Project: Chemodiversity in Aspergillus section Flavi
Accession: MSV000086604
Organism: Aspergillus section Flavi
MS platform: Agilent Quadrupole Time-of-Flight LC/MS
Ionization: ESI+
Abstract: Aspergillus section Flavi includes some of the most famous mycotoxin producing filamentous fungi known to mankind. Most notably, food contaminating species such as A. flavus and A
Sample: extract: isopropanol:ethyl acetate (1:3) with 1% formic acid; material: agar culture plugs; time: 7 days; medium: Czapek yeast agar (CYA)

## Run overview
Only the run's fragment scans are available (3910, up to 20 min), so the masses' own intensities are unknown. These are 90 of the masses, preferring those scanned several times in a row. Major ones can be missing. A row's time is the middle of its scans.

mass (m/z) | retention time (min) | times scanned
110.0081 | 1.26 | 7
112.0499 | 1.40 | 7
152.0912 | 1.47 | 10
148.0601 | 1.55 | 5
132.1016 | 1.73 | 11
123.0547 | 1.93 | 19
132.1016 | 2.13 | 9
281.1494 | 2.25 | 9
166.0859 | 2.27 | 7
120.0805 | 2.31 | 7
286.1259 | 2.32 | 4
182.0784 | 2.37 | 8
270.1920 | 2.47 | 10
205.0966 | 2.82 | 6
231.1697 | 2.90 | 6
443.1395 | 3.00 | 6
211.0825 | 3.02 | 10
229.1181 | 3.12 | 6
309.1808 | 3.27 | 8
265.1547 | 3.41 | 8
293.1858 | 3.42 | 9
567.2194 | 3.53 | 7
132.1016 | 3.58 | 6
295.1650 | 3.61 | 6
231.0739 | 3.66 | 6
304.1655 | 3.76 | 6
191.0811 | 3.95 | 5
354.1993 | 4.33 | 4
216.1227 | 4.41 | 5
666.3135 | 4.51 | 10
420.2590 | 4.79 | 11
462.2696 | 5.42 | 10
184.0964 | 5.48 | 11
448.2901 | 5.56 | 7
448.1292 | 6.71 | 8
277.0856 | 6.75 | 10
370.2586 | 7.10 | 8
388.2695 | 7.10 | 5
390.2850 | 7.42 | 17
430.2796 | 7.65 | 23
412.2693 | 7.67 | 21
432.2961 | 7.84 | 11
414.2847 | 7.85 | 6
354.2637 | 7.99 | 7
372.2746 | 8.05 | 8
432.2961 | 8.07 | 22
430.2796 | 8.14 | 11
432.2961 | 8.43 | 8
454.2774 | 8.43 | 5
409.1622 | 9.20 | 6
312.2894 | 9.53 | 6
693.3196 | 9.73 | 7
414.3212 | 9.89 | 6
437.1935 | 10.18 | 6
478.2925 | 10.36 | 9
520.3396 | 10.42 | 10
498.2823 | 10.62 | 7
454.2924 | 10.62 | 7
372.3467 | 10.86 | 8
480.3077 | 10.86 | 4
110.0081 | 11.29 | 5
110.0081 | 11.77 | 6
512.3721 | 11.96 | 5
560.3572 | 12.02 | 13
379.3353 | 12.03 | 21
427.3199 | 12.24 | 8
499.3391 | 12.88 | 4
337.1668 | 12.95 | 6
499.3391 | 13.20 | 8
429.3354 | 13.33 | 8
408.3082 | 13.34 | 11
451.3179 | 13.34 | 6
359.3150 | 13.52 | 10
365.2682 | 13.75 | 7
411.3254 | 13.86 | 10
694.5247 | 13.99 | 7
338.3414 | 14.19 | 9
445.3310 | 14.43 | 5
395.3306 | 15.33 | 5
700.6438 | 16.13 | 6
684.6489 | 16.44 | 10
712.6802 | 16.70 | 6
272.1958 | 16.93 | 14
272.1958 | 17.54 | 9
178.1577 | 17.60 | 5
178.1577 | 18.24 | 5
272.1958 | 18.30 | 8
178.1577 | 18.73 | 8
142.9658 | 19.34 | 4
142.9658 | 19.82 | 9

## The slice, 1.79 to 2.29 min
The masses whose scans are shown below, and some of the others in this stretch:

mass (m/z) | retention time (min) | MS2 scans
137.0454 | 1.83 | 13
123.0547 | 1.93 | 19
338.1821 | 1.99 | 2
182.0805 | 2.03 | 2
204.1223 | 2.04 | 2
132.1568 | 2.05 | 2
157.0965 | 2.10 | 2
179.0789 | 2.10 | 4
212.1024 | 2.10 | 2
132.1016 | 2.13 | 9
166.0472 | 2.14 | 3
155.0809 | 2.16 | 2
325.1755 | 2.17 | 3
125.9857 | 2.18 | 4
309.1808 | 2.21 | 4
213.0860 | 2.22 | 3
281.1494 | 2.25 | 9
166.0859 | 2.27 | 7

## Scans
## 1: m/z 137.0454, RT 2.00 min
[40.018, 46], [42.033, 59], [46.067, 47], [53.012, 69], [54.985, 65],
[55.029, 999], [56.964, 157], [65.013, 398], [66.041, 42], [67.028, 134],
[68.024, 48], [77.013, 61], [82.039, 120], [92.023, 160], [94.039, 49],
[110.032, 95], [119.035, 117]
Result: Putatively Hypoxanthine (C5H4N4O, [M+H]+): n1c[nH]c2nc[nH]c(=O)c12. (Organoheterocyclic compounds / Imidazopyrimidines).
Peaks:
40.018 C2H2N+ loss of C3H3N3O
55.029 C2H3N2+ loss of C3H2N2O
65.013 C3HN2+ loss of C2H4N2O
67.028 C3H3N2+ loss of C2H2N2O
77.013 C4HN2+ loss of CH4N2O
82.039 C3H4N3+ loss of C2HNO
92.023 C4H2N3+ loss of CH3NO
94.039 C4H4N3+ loss of HNCO
119.035 C5H3N4+ loss of H2O

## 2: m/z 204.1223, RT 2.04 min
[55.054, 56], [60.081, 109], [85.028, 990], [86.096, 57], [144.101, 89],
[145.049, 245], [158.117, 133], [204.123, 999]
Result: Putatively Acetylcarnitine (C9H18NO4, [M]+): CC(=O)OC(CC(=O)O)C[N+](C)(C)C In shorthand, CAR 2:0. A positional isomer or stereoisomer could give the same spectrum. Belongs to Lipids and lipid-like molecules > Fatty Acyls.
Peaks:
60.081 C3H10N+ protonated trimethylamine
85.028 C4H5O2+ acylcarnitine marker
144.101 C7H14NO2+ loss of C2H4O2
145.049 C6H9O4+ (piece *CC(CC(=O)O)OC(C)=O)
204.123 C9H18NO4+ (precursor)

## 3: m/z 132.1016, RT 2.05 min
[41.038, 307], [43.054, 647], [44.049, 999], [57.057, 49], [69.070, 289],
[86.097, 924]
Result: [M+H]+ of C6H13NO2; a weak lead is Isoleucine, CCC(C)C(N)C(=O)O or something close to it. Confidence 0.66. Class: Carboxylic acids and derivatives.
Peaks:
41.038 C3H5+ loss of C3H9NO2
43.054 C3H7+ loss of C3H7NO2
44.049 C2H6N+ loss of C4H8O2
69.070 C5H9+ loss of CH5NO2
86.097 C5H12N+ loss of CH2O2

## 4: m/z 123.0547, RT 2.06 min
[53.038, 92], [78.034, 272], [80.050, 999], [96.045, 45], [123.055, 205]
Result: [M+H]+ of C6H6N2O, probably Nicotinamide, NC(=O)c1cccnc1. Confidence 0.88. Class: Pyridines and derivatives.
Ranked candidates for C6H6N2O [M+H]+:
Nicotinamide, NC(=O)c1cccnc1 0.88
other 0.12
Peaks:
53.038 C4H5+ loss of C2H2N2O
78.034 C5H4N+ loss of CH3NO
80.050 C5H6N+ loss of HNCO
96.045 C5H6NO+ loss of HCN
123.055 C6H7N2O+ (precursor)

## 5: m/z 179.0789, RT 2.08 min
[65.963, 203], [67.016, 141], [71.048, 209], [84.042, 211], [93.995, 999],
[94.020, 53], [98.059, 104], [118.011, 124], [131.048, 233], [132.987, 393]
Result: The ion is C7H12N2NaO2+. This ion alone may not settle the call. Some main peaks are unassigned, so the spectrum may be mixed.

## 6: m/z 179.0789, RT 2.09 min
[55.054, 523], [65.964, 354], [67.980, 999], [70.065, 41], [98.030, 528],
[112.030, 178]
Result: The ion is C7H12N2NaO2+. This ion alone may not settle the call. Some main peaks are unassigned, so the spectrum may be mixed.

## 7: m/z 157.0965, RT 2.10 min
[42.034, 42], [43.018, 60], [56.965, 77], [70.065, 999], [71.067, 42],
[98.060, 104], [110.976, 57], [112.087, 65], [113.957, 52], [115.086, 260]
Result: Likely formula C7H12N2O2 ([M+H]+, ion C7H13N2O2+). Confidence 0.90.
Ranked candidates:
CC(=O)NC1CCCNC1=O as [M+H]+ 0.26
N-(1-formylpyrrolidin-2-yl)acetamide, CC(=O)NC1CCCN1C=O as [M+H]+ 0.05
N-Alpha-Acetyl-Ornithine, CC(=O)NC(CCCN)C(=O)O as [M+H-H2O]+ 0.03
other 0.66
Peaks:
42.034 C2H4N+
43.018 C2H3O+
70.065 C4H8N+ loss of C3H5NO2
98.060 C5H8NO+ loss of C2H5NO
115.086 C5H11N2O+ loss of C2H2O

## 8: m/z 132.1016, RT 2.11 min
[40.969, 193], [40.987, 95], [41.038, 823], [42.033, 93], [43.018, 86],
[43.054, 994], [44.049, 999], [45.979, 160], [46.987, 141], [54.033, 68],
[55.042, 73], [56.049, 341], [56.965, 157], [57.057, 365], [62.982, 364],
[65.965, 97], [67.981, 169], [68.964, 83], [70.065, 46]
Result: [M+H]+ of C6H13NO2; a weak lead is Leucine, CC(C)CC(N)C(=O)O or something close to it. Confidence 0.63. Class: Carboxylic acids and derivatives.
Peaks:
41.038 C3H5+ loss of C3H9NO2
42.033 C2H4N+ loss of C4H10O2
43.018 C2H3O+ loss of C4H11NO
43.054 C3H7+ loss of C3H7NO2
44.049 C2H6N+ loss of C4H8O2
54.033 C3H4N+
56.049 C3H6N+ loss of C3H8O2
70.065 C4H8N+ loss of C2H6O2

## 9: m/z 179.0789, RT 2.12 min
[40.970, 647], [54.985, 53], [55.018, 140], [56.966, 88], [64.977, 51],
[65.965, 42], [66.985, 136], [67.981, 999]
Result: Comes out with scan 7, and together they fit one molecule, C7H12N2O2, as [M+H]+ there and [M+Na]+ here. So this ion is probably C7H12N2NaO2+.

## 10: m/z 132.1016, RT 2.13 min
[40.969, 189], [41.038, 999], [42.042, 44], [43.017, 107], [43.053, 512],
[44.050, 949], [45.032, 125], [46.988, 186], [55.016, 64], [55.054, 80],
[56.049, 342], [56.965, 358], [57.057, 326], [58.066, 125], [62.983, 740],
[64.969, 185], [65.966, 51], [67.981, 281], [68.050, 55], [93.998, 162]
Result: [M+H]+ of C6H13NO2; a weak lead is Leucine, CC(C)CC(N)C(=O)O or something close to it. Confidence 0.62. Class: Carboxylic acids and derivatives.
Peaks:
41.038 C3H5+ loss of C3H9NO2
43.017 C2H3O+ loss of C4H11NO
43.053 C3H7+ loss of C3H7NO2
44.050 C2H6N+ loss of C4H8O2
55.054 C4H7+ loss of C2H7NO2
56.049 C3H6N+ loss of C3H8O2
68.050 C4H6N+

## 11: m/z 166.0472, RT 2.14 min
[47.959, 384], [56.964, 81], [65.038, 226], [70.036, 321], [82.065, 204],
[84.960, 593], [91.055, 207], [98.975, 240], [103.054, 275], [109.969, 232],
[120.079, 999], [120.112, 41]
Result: The ion is C6H9NNaO3+. This ion alone may not settle the call. Some main peaks are unassigned, so the spectrum may be mixed.

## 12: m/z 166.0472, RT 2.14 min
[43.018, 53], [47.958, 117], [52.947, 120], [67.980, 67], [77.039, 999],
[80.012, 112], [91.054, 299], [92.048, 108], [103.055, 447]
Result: Likely formula C6H9NO3 ([M+Na]+, ion C6H9NNaO3+). This ion alone may not settle the call. Confidence 0.78.
Peaks:
43.018 C2H3O+
77.039 C6H5+
80.012 C4H2NO+

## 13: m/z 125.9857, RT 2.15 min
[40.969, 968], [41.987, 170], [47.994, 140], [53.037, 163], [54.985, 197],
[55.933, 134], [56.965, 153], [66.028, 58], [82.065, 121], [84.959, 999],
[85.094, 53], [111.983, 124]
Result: Likely inorganic or metal-containing ion. Confidence 0.80.

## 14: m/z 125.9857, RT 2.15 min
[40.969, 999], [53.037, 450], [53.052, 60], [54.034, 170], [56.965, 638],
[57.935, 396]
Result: Likely inorganic or metal-containing ion. Confidence 0.80.

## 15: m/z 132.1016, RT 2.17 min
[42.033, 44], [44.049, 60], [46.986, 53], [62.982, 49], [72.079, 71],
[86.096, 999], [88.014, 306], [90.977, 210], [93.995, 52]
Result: [M+H]+ of C6H13NO2; a weak lead is Leucine, CC(C)CC(N)C(=O)O or something close to it. Confidence 0.51. Class: Carboxylic acids and derivatives. A better scan would help confirm this.
Peaks:
42.033 C2H4N+ loss of C4H10O2
44.049 C2H6N+ loss of C4H8O2
86.096 C5H12N+ loss of CH2O2

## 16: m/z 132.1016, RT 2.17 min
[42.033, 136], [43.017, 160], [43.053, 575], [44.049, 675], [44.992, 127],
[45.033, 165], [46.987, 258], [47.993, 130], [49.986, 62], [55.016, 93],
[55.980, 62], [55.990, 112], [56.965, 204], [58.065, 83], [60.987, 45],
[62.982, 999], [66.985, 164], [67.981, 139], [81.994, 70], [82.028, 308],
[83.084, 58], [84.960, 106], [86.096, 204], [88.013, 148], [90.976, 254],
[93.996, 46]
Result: Likely formula C6H13NO2 ([M+H]+, ion C6H14NO2+). Some main peaks are unassigned, so the spectrum may be mixed.

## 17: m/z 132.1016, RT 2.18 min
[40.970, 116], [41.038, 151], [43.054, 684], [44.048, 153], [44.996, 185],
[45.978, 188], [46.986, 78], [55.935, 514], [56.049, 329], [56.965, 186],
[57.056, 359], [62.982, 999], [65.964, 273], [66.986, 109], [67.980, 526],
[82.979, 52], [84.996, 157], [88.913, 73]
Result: Likely formula C6H13NO2 ([M+H]+, ion C6H14NO2+). Some main peaks are unassigned, so the spectrum may be mixed.

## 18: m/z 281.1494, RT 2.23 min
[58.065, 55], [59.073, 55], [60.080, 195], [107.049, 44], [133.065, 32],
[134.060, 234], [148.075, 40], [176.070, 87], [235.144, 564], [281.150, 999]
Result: Best ion formula, uncertain: C14H21N2O4+. Confidence 0.90. Class: Carboxylic acids and derivatives.
Ranked candidates for C14H20N2O4 [M+H]+:
CCC(C)C(N=Cc1c(CO)cnc(C)c1O)C(=O)O 0.17
Val-Tyr, CC(C)C(N)C(=O)NC(Cc1ccc(O)cc1)C(=O)O 0.03
other 0.80
Peaks:
58.065 C3H8N+
60.080 C3H10N+
107.049 C7H7O+
133.065 C9H9O+
134.060 C8H8NO+
148.075 C9H10NO+
176.070 C10H10NO2+
235.144 C13H19N2O2+ loss of CH2O2
281.150 C14H21N2O4+ (precursor)

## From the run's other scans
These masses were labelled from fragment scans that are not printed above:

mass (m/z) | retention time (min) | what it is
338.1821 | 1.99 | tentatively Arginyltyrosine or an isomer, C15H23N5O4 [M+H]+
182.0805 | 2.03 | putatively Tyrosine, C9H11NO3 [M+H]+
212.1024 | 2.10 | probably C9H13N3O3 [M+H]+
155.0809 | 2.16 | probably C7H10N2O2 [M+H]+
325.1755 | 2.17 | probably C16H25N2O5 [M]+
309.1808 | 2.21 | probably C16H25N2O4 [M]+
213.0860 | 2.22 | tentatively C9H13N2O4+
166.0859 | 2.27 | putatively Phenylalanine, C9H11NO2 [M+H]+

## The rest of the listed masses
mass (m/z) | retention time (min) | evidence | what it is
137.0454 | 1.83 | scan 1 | putatively Hypoxanthine, C5H4N4O [M+H]+
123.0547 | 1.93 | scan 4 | likely Nicotinamide, C6H6N2O [M+H]+
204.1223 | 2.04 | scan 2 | putatively Acetylcarnitine, C9H18NO4 [M]+
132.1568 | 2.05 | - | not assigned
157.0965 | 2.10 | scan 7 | probably C7H12N2O2 [M+H]+
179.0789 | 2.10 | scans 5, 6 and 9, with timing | probably [M+Na]+ of the molecule that gives 157.0965 (C7H12N2O2)
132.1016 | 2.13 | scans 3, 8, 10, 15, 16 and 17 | tentatively Isoleucine or an isomer, C6H13NO2 [M+H]+
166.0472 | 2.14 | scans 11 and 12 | probably C6H9NO3 [M+Na]+
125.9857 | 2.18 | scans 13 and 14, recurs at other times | probably an inorganic or metal-containing ion (perhaps background, or a peak's tail)
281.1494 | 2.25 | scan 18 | tentatively C14H21N2O4+

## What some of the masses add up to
- At 2.10 min, 2 masses probably come from one molecule, C7H12N2O2: 157.0965 [M+H]+ and 179.0789 [M+Na]+.